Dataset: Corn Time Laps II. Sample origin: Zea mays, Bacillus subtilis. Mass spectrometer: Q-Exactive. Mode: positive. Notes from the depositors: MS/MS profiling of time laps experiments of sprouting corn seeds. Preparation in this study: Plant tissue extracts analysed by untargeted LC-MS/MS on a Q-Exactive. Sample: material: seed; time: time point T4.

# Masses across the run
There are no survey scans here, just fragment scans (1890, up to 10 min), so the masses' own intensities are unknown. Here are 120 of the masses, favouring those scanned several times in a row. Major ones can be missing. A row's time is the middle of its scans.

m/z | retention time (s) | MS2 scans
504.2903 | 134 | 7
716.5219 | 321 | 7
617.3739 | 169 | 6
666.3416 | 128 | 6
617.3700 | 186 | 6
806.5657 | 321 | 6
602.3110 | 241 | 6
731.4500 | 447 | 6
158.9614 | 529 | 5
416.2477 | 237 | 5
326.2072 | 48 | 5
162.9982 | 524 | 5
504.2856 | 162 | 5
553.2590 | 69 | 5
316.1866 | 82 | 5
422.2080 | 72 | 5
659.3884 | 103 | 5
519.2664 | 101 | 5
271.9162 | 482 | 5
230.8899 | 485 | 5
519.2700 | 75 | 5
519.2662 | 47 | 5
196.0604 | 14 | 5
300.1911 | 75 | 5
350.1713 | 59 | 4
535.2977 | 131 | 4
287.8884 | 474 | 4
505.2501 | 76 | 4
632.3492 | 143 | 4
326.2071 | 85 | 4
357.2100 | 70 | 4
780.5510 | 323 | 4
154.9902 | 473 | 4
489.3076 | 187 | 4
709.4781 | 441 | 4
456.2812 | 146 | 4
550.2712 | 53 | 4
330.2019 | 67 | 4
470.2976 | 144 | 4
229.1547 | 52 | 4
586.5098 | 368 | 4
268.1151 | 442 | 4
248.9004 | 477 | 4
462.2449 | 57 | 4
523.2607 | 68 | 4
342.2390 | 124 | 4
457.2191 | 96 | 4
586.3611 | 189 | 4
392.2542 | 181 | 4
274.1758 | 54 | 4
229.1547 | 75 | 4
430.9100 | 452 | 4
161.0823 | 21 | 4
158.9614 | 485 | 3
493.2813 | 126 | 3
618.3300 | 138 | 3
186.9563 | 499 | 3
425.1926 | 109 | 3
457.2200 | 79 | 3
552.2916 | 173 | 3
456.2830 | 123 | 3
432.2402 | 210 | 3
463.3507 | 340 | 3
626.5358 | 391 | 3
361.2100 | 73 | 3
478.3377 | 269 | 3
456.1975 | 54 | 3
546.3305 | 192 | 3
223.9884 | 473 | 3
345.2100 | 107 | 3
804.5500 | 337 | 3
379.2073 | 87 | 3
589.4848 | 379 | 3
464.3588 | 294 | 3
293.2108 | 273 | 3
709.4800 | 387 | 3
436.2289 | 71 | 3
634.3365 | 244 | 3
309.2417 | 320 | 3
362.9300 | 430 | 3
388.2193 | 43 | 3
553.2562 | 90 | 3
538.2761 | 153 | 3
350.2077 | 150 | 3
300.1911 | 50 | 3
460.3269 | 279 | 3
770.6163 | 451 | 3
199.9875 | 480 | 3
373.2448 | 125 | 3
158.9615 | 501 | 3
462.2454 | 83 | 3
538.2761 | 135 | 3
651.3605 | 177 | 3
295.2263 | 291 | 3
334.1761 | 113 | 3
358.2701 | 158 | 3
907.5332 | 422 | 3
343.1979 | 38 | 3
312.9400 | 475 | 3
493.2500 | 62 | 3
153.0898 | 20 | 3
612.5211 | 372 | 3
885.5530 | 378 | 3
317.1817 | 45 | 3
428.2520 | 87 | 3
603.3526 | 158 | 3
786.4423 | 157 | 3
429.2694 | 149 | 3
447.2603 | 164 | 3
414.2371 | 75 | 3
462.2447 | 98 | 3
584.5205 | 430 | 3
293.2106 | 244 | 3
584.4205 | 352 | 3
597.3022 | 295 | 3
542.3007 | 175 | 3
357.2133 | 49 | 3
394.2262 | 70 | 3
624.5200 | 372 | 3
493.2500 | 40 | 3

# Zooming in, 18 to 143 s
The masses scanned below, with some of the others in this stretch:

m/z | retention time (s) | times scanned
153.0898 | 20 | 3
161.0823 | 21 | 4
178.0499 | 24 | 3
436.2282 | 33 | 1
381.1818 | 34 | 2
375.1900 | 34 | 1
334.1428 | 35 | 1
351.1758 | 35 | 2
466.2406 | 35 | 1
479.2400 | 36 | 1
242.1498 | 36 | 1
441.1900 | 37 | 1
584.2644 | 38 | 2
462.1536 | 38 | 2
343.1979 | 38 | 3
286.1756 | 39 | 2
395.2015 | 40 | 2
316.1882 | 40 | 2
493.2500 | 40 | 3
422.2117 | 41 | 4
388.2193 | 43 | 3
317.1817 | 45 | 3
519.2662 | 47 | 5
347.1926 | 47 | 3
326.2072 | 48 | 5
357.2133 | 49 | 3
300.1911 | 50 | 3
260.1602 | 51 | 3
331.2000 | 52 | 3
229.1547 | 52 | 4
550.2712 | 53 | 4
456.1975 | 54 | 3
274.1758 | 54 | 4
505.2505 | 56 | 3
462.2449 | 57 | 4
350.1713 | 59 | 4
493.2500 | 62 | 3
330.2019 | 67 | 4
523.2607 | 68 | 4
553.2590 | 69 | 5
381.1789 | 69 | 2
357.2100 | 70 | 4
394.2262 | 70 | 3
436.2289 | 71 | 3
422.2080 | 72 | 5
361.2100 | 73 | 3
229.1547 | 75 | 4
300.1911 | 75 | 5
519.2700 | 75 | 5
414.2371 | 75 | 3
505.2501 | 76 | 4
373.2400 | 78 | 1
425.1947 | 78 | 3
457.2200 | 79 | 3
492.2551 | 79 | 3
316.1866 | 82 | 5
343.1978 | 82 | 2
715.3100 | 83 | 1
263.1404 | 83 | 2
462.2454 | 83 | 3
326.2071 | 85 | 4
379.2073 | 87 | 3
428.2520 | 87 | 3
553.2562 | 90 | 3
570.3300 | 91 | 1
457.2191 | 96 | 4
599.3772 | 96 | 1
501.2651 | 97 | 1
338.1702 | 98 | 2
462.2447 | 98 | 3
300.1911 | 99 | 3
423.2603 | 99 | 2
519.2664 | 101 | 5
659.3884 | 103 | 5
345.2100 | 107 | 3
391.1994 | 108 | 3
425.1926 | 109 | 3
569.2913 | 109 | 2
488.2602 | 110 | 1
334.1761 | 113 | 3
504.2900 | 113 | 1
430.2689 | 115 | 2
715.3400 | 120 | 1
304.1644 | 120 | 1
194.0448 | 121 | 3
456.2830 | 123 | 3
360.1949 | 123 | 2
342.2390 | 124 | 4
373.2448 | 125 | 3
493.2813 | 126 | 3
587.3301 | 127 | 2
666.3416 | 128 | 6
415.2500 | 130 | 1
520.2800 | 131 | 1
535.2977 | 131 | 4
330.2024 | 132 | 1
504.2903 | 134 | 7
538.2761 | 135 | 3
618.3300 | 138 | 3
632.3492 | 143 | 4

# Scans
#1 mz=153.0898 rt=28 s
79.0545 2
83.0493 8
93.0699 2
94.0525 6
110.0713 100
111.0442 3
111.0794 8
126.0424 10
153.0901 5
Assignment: C9H13O2+; most likely C9H12O2 as [M+H]+. No structure assigned.

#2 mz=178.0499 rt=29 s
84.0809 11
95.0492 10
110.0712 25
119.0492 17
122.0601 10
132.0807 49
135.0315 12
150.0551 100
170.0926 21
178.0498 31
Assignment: C9H8NO3+; most likely C9H7NO3 as [M+H]+. No structure assigned.
Annotated peaks:
m/z 95.0492 C6H7O+ (loss of C3HNO2)
m/z 119.0492 C8H7O+ (loss of CHNO2)
m/z 122.0601 C7H8NO+ (loss of C2O2)
m/z 135.0315 C7H5NO2+•
m/z 150.0551 C8H8NO2+ (loss of CO)
m/z 178.0498 C9H8NO3+ precursor

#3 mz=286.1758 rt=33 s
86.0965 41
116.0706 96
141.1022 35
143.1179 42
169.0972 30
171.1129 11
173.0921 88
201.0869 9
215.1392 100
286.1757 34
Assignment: C13H24N3O4+; most likely C13H23N3O4 as [M+H]+. No structure assigned. This scan alone may not settle the call.
Annotated peaks:
m/z 86.0965 C5H12N+
m/z 116.0706 C5H10NO2+
m/z 141.1022 C7H13N2O+
m/z 143.1179 C7H15N2O+
m/z 169.0972 C8H13N2O2+
m/z 171.1129 C8H15N2O2+
m/z 173.0921 C7H13N2O3+
m/z 201.0869 C8H13N2O4+ (loss of C5H11N)
m/z 215.1392 C10H19N2O3+ (loss of C3H5NO)
m/z 286.1757 C13H24N3O4+ precursor

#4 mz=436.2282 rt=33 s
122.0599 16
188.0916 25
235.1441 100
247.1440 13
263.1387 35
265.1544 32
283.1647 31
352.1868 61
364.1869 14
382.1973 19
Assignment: Mass differences fit 3 H2O to 382.1973. No formula scored well. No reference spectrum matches.

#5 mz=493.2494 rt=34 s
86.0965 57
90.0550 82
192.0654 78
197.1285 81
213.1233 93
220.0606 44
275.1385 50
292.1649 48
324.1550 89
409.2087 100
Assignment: Ion formula probably C20H37N4O10+.
Annotated peaks:
m/z 86.0965 C5H12N+
m/z 90.0550 C3H8NO2+
m/z 192.0654 C10H10NO3+
m/z 197.1285 C10H17N2O2+
m/z 213.1233 C10H17N2O3+
m/z 220.0606 C11H10NO4+
m/z 324.1550 C17H24O6+•

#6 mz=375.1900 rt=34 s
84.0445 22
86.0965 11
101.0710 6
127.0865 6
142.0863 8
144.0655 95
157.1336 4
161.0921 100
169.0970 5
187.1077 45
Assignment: Fragments with one fitting formula: 161.0921 C6H13N2O3+, 144.0655 C6H10NO3+, 101.0710 C4H9N2O+, 86.0965 C5H12N+, 84.0445 C4H6NO+. Commonly read as 84.0445 (glutamate or glutamine fragment), though other structures fit. Tentative formulas, best first: C20H27N2O5+, score 0.10. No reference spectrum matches.

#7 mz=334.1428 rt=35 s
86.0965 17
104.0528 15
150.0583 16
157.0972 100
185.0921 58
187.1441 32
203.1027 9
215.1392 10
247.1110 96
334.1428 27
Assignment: [M+H]+ of C13H23N3O5S; a weak lead is Ser-Pro-Met, CSCCC(NC(=O)C1CCCN1C(=O)C(N)CO)C(=O)O or something close to it. Class: Carboxylic acids and derivatives.
Ranked candidates for C13H23N3O5S [M+H]+:
Ser-Pro-Met, CSCCC(NC(=O)C1CCCN1C(=O)C(N)CO)C(=O)O: 0.38
none of these: 0.62
Annotated peaks:
m/z 86.0965 C5H12N+
m/z 104.0528 C4H10NS+
m/z 150.0583 C5H12NO2S+
m/z 157.0972 C7H13N2O2+
m/z 185.0921 C8H13N2O3+
m/z 187.1441 C9H19N2O2+
m/z 203.1027 C8H15N2O4+
m/z 215.1392 C10H19N2O3+
m/z 247.1110 C10H19N2O3S+ (loss of C3H5NO2)
m/z 334.1428 C13H24N3O5S+ precursor

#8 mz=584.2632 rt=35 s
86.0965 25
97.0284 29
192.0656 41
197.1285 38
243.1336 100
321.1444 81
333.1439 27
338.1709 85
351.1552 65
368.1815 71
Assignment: Fragments with one fitting formula: 86.0965 C5H12N+. Commonly read as 86.0965 (leucine or isoleucine immonium), though other structures fit. No formula scored well. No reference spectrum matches.

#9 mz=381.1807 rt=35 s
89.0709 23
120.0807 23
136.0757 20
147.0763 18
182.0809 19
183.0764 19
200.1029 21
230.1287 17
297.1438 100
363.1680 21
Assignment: Fragments with one fitting formula: 147.0763 C5H11N2O3+, 120.0807 C8H10N+, 89.0709 C3H9N2O+. Commonly read as 120.0807 (phenylalanine immonium), though other structures fit. Tentative formulas, best first: C14H29N4O6S+, score 0.17. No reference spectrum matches.

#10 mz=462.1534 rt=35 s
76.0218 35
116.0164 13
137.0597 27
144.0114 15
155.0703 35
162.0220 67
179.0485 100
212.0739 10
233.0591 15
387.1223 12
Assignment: C18H28N3O9S+; most likely C18H27N3O9S as [M+H]+. No structure assigned.
Annotated peaks:
m/z 76.0218 C2H6NS+
m/z 116.0164 C4H6NOS+
m/z 137.0597 C8H9O2+
m/z 144.0114 C5H6NO2S+
m/z 155.0703 C8H11O3+
m/z 162.0220 C5H8NO3S+
m/z 212.0739 C10H14NO2S+
m/z 387.1223 C16H23N2O7S+ (loss of C2H5NO2)

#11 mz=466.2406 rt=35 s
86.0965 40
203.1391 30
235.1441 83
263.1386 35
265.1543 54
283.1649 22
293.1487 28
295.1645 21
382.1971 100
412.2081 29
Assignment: Mass differences fit 3 H2O to 412.2081. Fragments with one fitting formula: 86.0965 C5H12N+. Commonly read as 86.0965 (leucine or isoleucine immonium), though other structures fit. No formula scored well. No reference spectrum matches.

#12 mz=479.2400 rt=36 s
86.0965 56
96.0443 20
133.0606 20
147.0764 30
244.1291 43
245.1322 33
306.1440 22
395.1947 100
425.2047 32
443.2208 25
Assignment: Mass differences fit 2 H2O to 443.2208. Fragments with one fitting formula: 147.0764 C5H11N2O3+, 86.0965 C5H12N+. Commonly read as 86.0965 (leucine or isoleucine immonium), though other structures fit. Tentative formulas, best first: C25H31N6O4+, score 0.11. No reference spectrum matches.

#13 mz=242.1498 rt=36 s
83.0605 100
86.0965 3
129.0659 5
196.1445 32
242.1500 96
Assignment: C11H20N3O3+; most likely C11H19N3O3 as [M+H]+. No structure assigned. Class: Carboxylic acids and derivatives.
Ranked candidates for C11H19N3O3 [M+H]+:
CC(C)CC(NC(=O)C1CCC(N)=N1)C(=O)O (in silico): 0.10
CCC(C)C(NC(=O)C1CCC(N)=N1)C(=O)O (in silico): 0.09
none of these: 0.81
Annotated peaks:
m/z 83.0605 C4H7N2+
m/z 129.0659 C5H9N2O2+
m/z 196.1445 C10H18N3O+ (loss of CH2O2)
m/z 242.1500 C11H20N3O3+ precursor

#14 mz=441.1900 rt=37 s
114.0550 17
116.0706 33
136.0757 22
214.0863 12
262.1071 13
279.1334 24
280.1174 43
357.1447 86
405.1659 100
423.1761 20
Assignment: C20H29N2O9+; most likely C20H28N2O9 as [M+H]+. No structure assigned.
Ranked candidates for C20H28N2O9 [M+H]+:
O=C(CNC(Cc1ccc(O)cc1)C(=O)N1CCCC1C(=O)O)C(O)C(O)C(O)CO (in silico): 0.09
O=C(O)C1CCCN1C(=O)C(Cc1ccc(O)cc1)NCC1(O)OC(CO)C(O)C1O (in silico): 0.05
none of these: 0.86
Annotated peaks:
m/z 114.0550 C5H8NO2+
m/z 116.0706 C5H10NO2+
m/z 136.0757 C8H10NO+
m/z 214.0863 C13H12NO2+
m/z 262.1071 C14H16NO4+
m/z 279.1334 C14H19N2O4+
m/z 280.1174 C14H18NO5+
m/z 357.1447 C19H21N2O5+
m/z 405.1659 C20H25N2O7+ (loss of 2 H2O)
m/z 423.1761 C20H27N2O8+ (loss of H2O)

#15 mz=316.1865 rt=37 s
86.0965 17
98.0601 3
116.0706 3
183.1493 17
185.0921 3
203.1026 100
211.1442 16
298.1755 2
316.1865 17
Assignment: [M+H]+ of C14H25N3O5; a weak lead is Ile-Pro-Ser, CCC(C)C(N)C(=O)N1CCCC1C(=O)NC(CO)C(=O)O or something close to it.
Ranked candidates for C14H25N3O5 [M+H]+:
Ile-Pro-Ser, CCC(C)C(N)C(=O)N1CCCC1C(=O)NC(CO)C(=O)O: 0.25
Leu-Pro-Ser, CC(C)CC(N)C(=O)N1CCCC1C(=O)NC(CO)C(=O)O: 0.20
none of these: 0.55
Annotated peaks:
m/z 86.0965 C5H12N+
m/z 183.1493 C10H19N2O+
m/z 203.1026 C8H15N2O4+
m/z 211.1442 C11H19N2O2+
m/z 316.1865 C14H26N3O5+ precursor

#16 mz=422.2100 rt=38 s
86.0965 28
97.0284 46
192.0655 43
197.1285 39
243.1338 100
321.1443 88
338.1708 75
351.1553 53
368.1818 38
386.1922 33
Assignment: Fragments with one fitting formula: 86.0965 C5H12N+. Commonly read as 86.0965 (leucine or isoleucine immonium), though other structures fit. No formula scored well. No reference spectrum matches.

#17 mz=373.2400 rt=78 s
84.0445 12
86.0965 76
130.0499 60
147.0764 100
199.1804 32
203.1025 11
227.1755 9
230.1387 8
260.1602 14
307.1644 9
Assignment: Fragments with one fitting formula: 147.0764 C5H11N2O3+, 130.0499 C5H8NO3+, 86.0965 C5H12N+, 84.0445 C4H6NO+. Commonly read as 86.0965 (leucine or isoleucine immonium), though other structures fit. No formula scored well. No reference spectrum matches.

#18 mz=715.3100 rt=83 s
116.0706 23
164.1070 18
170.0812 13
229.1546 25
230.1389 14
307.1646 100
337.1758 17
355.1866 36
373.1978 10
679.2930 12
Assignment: Mass differences fit 2 H2O to 679.2930. Fragments with one fitting formula: 116.0706 C5H10NO2+. Tentative formulas, best first: C29H51N2O18+, score 0.08. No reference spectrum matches.

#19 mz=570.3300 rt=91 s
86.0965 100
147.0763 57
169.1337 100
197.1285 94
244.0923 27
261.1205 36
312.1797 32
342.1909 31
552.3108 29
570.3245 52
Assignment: Fragments with one fitting formula: 147.0763 C5H11N2O3+, 86.0965 C5H12N+. Commonly read as 86.0965 (leucine or isoleucine immonium), though other structures fit. No formula scored well. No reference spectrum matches.

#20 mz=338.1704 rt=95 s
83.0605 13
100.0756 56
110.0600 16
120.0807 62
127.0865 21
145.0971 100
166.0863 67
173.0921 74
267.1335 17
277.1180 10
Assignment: [M+H]+ of C16H23N3O5; a weak lead is Ala-Thr-Phe, CC(N)C(=O)NC(C(=O)NC(Cc1ccccc1)C(=O)O)C(C)O or something close to it.
Annotated peaks:
m/z 83.0605 C4H7N2+
m/z 100.0756 C5H10NO+
m/z 110.0600 C6H8NO+
m/z 120.0807 C8H10N+
m/z 127.0865 C6H11N2O+
m/z 145.0971 C6H13N2O2+
m/z 166.0863 C9H12NO2+
m/z 173.0921 C7H13N2O3+
m/z 267.1335 C13H19N2O4+ (loss of C3H5NO)
m/z 277.1180 C14H17N2O4+ (loss of C2H7NO)

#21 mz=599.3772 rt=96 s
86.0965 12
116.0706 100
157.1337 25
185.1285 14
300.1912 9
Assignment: Ion formula probably C28H51N6O8+. Another ion of the same compound would help confirm this.
Annotated peaks:
m/z 86.0965 C5H12N+
m/z 116.0706 C5H10NO2+
m/z 157.1337 C8H17N2O+
m/z 185.1285 C9H17N2O2+
m/z 300.1912 C14H26N3O4+

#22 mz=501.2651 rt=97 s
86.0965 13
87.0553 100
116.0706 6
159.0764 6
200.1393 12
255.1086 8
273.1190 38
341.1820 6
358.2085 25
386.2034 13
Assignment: C21H37N6O8+; most likely C21H36N6O8 as [M+H]+. No structure assigned. Class: Polypeptides. This scan alone may not settle the call.
Annotated peaks:
m/z 86.0965 C5H12N+
m/z 87.0553 C3H7N2O+
m/z 116.0706 C5H10NO2+
m/z 159.0764 C6H11N2O3+
m/z 200.1393 C9H18N3O2+
m/z 273.1190 C10H17N4O5+
m/z 341.1820 C15H25N4O5+
m/z 358.2085 C15H28N5O5+
m/z 386.2034 C16H28N5O6+

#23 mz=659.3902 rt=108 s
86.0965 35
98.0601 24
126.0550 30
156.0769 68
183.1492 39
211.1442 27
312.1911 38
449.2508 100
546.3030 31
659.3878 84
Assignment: C32H51N8O7+; most likely C32H50N8O7 as [M+H]+. No structure assigned.
Ranked candidates for C32H50N8O7 [M+H]+:
CC(C)CC(N)C(=O)N1CCCC1C(=O)N1CCCC1C(=O)N1CCCC1C(=O)NC(C(=O)NC(Cc1cnc[nH]1)C(=O)O)C(C)C (in silico): 0.08
CCC(C)C(N)C(=O)N1CCCC1C(=O)N1CCCC1C(=O)N1CCCC1C(=O)NC(C(=O)NC(Cc1cnc[nH]1)C(=O)O)C(C)C (in silico): 0.04
none of these: 0.88
Annotated peaks:
m/z 86.0965 C5H12N+
m/z 98.0601 C5H8NO+
m/z 126.0550 C6H8NO2+
m/z 156.0769 C6H10N3O2+
m/z 183.1492 C10H19N2O+
m/z 211.1442 C11H19N2O2+
m/z 312.1911 C15H26N3O4+
m/z 546.3030 C26H40N7O6+
m/z 659.3878 C32H51N8O7+ precursor

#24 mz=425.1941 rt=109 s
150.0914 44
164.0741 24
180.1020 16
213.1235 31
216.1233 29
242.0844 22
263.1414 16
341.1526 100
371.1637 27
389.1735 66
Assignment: C17H33N2O8S+; most likely C17H32N2O8S as [M+H]+. No structure assigned.
Ranked candidates for C17H32N2O8S [M+H]+:
COC(=O)C(CCSC)NC(=O)C(NCC(=O)C(O)C(O)C(O)CO)C(C)C (in silico): 0.11
COC(=O)C(CCSC)NC(=O)C(NCC1(O)OCC(O)C(O)C1O)C(C)C (in silico): 0.03
none of these: 0.86
Annotated peaks:
m/z 150.0914 C9H12NO+
m/z 164.0741 C6H14NO2S+
m/z 180.1020 C10H14NO2+
m/z 213.1235 C10H17N2O3+
m/z 216.1233 C10H18NO4+
m/z 263.1414 C11H23N2O3S+
m/z 341.1526 C16H25N2O4S+
m/z 371.1637 C17H27N2O5S+ (loss of 3 H2O)
m/z 389.1735 C17H29N2O6S+ (loss of 2 H2O)

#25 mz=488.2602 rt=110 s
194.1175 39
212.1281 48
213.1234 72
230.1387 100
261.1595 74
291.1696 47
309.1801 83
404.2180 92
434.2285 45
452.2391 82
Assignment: C22H38N3O9+; most likely C22H37N3O9 as [M+H]+. No structure assigned.
Ranked candidates for C22H37N3O9 [M+H]+:
CC(C)CC(NCC(=O)C(O)C(O)C(O)CO)C(=O)N1CCCC1C(=O)N1CCCC1C(=O)O (in silico): 0.09
CCC(C)C(NCC(=O)C(O)C(O)C(O)CO)C(=O)N1CCCC1C(=O)N1CCCC1C(=O)O (in silico): 0.05
none of these: 0.86
Annotated peaks:
m/z 194.1175 C11H16NO2+
m/z 212.1281 C11H18NO3+
m/z 213.1234 C10H17N2O3+
m/z 230.1387 C11H20NO4+
m/z 261.1595 C15H21N2O2+
m/z 291.1696 C16H23N2O3+
m/z 309.1801 C16H25N2O4+
m/z 404.2180 C21H30N3O5+
m/z 434.2285 C22H32N3O6+ (loss of 3 H2O)
m/z 452.2391 C22H34N3O7+ (loss of 2 H2O)

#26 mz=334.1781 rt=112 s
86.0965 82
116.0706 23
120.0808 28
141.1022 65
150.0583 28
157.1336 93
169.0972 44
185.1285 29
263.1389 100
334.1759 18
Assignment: [M+H]+ of C17H23N3O4; a weak lead is Ala-Pro-Phe, CC(N)C(=O)N1CCCC1C(=O)NC(Cc1ccccc1)C(=O)O or something close to it. This scan alone may not settle the call.
Annotated peaks:
m/z 86.0965 C5H12N+
m/z 116.0706 C5H10NO2+
m/z 120.0808 C8H10N+
m/z 141.1022 C7H13N2O+
m/z 157.1336 C8H17N2O+
m/z 169.0972 C8H13N2O2+
m/z 185.1285 C9H17N2O2+
m/z 263.1389 C14H19N2O3+ (loss of C3H5NO)
m/z 334.1759 C17H24N3O4+ precursor

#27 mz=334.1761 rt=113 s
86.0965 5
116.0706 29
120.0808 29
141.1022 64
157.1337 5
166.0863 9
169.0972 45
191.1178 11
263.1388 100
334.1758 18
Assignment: [M+H]+ of C17H23N3O4; probably Ala-Pro-Phe, CC(N)C(=O)N1CCCC1C(=O)NC(Cc1ccccc1)C(=O)O or a near isomer.
Annotated peaks:
m/z 86.0965 C5H12N+
m/z 116.0706 C5H10NO2+
m/z 120.0808 C8H10N+
m/z 141.1022 C7H13N2O+
m/z 157.1337 C8H17N2O+
m/z 166.0863 C9H12NO2+
m/z 169.0972 C8H13N2O2+
m/z 191.1178 C11H15N2O+
m/z 263.1388 C14H19N2O3+ (loss of C3H5NO)
m/z 334.1758 C17H24N3O4+ precursor

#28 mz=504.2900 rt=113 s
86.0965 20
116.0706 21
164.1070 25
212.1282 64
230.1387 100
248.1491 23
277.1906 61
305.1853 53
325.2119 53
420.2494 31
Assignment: Ion formula probably C23H42N3O9+.
Annotated peaks:
m/z 86.0965 C5H12N+
m/z 116.0706 C5H10NO2+
m/z 164.1070 C10H14NO+
m/z 212.1282 C11H18NO3+
m/z 230.1387 C11H20NO4+
m/z 248.1491 C11H22NO5+
m/z 277.1906 C16H25N2O2+
m/z 325.2119 C17H29N2O4+
m/z 420.2494 C22H34N3O5+

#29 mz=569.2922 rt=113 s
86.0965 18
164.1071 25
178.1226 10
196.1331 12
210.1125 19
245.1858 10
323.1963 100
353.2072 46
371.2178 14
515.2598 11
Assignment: Mass differences fit 3 H2O to 515.2598, C12H20O10 to 245.1858. Fragments with one fitting formula: 86.0965 C5H12N+. Commonly read as 86.0965 (leucine or isoleucine immonium), though other structures fit. No formula scored well. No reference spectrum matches.

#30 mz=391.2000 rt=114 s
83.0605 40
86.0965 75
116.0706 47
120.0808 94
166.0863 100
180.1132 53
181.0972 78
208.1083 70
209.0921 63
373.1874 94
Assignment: C19H27N4O5+; most likely C19H26N4O5 as [M+H]+. No structure assigned.
Ranked candidates for C19H26N4O5 [M+H]+:
Gln-Phe-Pro, NC(=O)CCC(N)C(=O)NC(Cc1ccccc1)C(=O)N1CCCC1C(=O)O: 0.11
Gln-Pro-Phe, NC(=O)CCC(N)C(=O)N1CCCC1C(=O)NC(Cc1ccccc1)C(=O)O: 0.06
none of these: 0.83
Annotated peaks:
m/z 83.0605 C4H7N2+
m/z 86.0965 C5H12N+
m/z 116.0706 C5H10NO2+
m/z 120.0808 C8H10N+
m/z 166.0863 C9H12NO2+
m/z 180.1132 C9H14N3O+
m/z 181.0972 C9H13N2O2+
m/z 208.1083 C10H14N3O2+
m/z 209.0921 C10H13N2O3+
m/z 373.1874 C19H25N4O4+ (loss of H2O)

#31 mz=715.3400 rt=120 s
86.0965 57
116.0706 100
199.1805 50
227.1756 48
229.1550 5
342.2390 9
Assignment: Fragments with one fitting formula: 116.0706 C5H10NO2+, 86.0965 C5H12N+. Commonly read as 86.0965 (leucine or isoleucine immonium), though other structures fit. No formula scored well. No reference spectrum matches.

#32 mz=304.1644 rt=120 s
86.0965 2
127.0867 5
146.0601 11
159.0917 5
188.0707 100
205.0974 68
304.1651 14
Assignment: [M+H]+ of C16H21N3O3; a weak lead is Val-trp, CC(C)C(N)C(=O)NC(Cc1c[nH]c2ccccc12)C(=O)O or something close to it. Class: Carboxylic acids and derivatives.
Annotated peaks:
m/z 127.0867 C6H11N2O+
m/z 146.0601 C9H8NO+
m/z 159.0917 C10H11N2+
m/z 188.0707 C11H10NO2+
m/z 205.0974 C11H13N2O2+ (loss of C5H9NO)
m/z 304.1651 C16H22N3O3+ precursor

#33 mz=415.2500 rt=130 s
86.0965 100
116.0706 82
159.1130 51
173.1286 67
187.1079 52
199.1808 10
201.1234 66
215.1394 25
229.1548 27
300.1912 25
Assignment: Fragments with one fitting formula: 116.0706 C5H10NO2+, 86.0965 C5H12N+. Commonly read as 86.0965 (leucine or isoleucine immonium), though other structures fit. No formula scored well. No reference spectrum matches.

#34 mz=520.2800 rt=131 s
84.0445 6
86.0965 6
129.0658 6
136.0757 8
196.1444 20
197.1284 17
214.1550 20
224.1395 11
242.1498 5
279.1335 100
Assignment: C25H38N5O7+; most likely C25H37N5O7 as [M+H]+. No structure assigned.
Ranked candidates for C25H37N5O7 [M+H]+:
CC(C)CC(NC(=O)C(N)CCC(N)=O)C(=O)NC(Cc1ccc(O)cc1)C(=O)N1CCCC1C(=O)O (in silico): 0.05
CCC(C)C(NC(=O)C(N)CCC(N)=O)C(=O)NC(Cc1ccc(O)cc1)C(=O)N1CCCC1C(=O)O (in silico): 0.05
none of these: 0.90
Annotated peaks:
m/z 84.0445 C4H6NO+
m/z 86.0965 C5H12N+
m/z 129.0658 C5H9N2O2+
m/z 136.0757 C8H10NO+
m/z 196.1444 C10H18N3O+
m/z 197.1284 C10H17N2O2+
m/z 214.1550 C10H20N3O2+
m/z 224.1395 C11H18N3O2+
m/z 242.1498 C11H20N3O3+
m/z 279.1335 C14H19N2O4+

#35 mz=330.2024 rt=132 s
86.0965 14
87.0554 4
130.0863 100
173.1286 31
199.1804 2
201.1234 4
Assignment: C15H28N3O5+; most likely C15H27N3O5 as [M+H]+. No structure assigned.
Annotated peaks:
m/z 86.0965 C5H12N+
m/z 130.0863 C6H12NO2+
m/z 173.1286 C8H17N2O2+

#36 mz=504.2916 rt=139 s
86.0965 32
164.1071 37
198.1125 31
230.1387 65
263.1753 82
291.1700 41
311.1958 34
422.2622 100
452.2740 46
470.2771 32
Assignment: Fragments with one fitting formula: 86.0965 C5H12N+. Commonly read as 86.0965 (leucine or isoleucine immonium), though other structures fit. Tentative formulas, best first: C23H42N3O9+, score 0.11. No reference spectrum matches.

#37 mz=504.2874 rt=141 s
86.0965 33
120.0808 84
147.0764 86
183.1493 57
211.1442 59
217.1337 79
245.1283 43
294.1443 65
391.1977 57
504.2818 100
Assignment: Fragments with one fitting formula: 147.0764 C5H11N2O3+, 120.0808 C8H10N+, 86.0965 C5H12N+. Commonly read as 120.0808 (phenylalanine immonium), 86.0965 (leucine or isoleucine immonium), though other structures fit. Tentative formulas, best first: C27H42N3O4S+, score 0.22. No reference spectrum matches.

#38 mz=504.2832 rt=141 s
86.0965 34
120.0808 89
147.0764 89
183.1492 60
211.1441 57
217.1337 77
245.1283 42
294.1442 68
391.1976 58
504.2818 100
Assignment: C25H38N5O6+; most likely C25H37N5O6 as [M+H]+. No structure assigned. This scan alone may not settle the call.
Annotated peaks:
m/z 86.0965 C5H12N+
m/z 120.0808 C8H10N+
m/z 147.0764 C5H11N2O3+
m/z 183.1492 C10H19N2O+
m/z 211.1441 C11H19N2O2+
m/z 217.1337 C13H17N2O+
m/z 245.1283 C14H17N2O2+
m/z 294.1442 C14H20N3O4+
m/z 391.1976 C19H27N4O5+
m/z 504.2818 C25H38N5O6+ precursor

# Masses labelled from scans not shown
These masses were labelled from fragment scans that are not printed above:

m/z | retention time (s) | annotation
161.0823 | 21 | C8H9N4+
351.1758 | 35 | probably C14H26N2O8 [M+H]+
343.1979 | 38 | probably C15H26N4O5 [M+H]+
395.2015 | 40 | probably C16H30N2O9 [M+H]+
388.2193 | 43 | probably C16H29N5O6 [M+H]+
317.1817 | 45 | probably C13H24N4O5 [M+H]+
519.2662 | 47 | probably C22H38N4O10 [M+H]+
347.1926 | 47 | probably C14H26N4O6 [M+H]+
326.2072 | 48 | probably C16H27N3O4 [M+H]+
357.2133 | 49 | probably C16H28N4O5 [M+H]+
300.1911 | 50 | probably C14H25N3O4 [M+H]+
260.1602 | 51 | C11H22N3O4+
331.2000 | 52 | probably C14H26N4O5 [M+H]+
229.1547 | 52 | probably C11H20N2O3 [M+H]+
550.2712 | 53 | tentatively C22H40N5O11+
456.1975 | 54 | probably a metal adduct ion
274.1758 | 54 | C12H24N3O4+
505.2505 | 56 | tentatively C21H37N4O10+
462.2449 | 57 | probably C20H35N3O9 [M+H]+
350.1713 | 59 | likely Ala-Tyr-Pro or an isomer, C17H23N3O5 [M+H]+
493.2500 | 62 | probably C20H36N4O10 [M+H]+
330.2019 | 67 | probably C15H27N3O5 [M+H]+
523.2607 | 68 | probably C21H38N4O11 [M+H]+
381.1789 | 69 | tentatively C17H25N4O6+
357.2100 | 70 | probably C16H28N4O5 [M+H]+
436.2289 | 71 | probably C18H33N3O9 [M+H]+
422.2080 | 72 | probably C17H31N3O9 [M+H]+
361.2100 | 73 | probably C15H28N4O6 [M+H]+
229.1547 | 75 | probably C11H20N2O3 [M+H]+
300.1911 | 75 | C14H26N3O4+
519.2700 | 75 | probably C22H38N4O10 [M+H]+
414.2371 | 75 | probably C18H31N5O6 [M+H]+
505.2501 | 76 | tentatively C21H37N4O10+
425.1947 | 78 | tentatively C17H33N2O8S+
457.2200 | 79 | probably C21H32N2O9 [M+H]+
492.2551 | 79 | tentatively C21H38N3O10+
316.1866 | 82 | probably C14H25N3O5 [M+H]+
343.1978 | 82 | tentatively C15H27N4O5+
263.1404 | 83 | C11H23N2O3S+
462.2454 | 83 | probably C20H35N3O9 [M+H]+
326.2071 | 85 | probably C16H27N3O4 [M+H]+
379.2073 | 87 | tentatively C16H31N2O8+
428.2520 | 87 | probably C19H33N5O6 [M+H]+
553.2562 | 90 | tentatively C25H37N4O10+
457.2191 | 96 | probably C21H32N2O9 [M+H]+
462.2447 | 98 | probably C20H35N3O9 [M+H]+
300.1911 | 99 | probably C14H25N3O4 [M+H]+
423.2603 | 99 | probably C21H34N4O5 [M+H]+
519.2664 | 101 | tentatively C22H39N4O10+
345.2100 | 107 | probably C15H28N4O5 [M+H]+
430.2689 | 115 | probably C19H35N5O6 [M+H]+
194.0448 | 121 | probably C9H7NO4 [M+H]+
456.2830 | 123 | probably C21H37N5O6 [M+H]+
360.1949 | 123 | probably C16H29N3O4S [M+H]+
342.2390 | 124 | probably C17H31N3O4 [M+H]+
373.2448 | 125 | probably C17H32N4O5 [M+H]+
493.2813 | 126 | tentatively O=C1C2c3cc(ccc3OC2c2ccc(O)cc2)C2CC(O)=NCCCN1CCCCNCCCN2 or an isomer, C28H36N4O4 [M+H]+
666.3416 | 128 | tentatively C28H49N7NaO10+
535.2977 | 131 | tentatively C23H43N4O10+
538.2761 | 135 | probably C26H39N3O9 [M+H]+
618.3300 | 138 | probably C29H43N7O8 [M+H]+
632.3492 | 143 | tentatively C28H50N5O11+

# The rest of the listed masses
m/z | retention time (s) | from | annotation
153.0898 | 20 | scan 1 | probably C9H12O2 [M+H]+
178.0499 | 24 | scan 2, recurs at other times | probably C9H7NO3 [M+H]+ (perhaps background, or a peak's tail)
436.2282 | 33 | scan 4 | unknown
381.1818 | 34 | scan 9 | unknown
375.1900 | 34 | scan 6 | unknown
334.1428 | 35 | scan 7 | tentatively Ser-Pro-Met or an isomer, C13H23N3O5S [M+H]+
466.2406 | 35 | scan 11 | unknown
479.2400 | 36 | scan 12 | unknown
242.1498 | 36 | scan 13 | probably C11H19N3O3 [M+H]+
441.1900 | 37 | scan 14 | probably C20H28N2O9 [M+H]+
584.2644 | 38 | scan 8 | unknown
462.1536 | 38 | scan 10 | probably C18H27N3O9S [M+H]+
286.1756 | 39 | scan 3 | probably C13H23N3O4 [M+H]+
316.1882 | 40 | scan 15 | tentatively Ile-Pro-Ser or an isomer, C14H25N3O5 [M+H]+
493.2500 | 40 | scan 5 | tentatively C20H37N4O10+
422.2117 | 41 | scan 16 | unknown
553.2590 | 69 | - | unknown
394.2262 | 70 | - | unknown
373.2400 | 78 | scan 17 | unknown
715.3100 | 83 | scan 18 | unknown
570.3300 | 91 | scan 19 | unknown
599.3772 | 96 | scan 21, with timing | probably [2M+H]+ of the molecule that gives 300.1911 (C14H25N3O4)
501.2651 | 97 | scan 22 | probably C21H36N6O8 [M+H]+
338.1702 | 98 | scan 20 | tentatively Ala-Thr-Phe or an isomer, C16H23N3O5 [M+H]+
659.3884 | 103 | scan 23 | probably C32H50N8O7 [M+H]+
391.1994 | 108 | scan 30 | probably C19H26N4O5 [M+H]+
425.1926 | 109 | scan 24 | probably C17H32N2O8S [M+H]+
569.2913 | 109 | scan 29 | unknown
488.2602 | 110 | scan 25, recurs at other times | probably C22H37N3O9 [M+H]+ (perhaps background, or a peak's tail)
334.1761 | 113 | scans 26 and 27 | likely Ala-Pro-Phe or an isomer, C17H23N3O4 [M+H]+
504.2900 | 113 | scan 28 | tentatively C23H42N3O9+
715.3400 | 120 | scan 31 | unknown
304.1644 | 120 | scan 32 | tentatively Val-trp or an isomer, C16H21N3O3 [M+H]+
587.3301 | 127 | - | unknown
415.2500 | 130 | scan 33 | unknown
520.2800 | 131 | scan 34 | probably C25H37N5O7 [M+H]+
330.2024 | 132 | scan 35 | probably C15H27N3O5 [M+H]+
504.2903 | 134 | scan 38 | probably C25H37N5O6 [M+H]+

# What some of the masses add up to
- At 99 s, 2 masses probably come from one molecule, C14H25N3O4: 300.1911 [M+H]+ and 599.3772 [2M+H]+.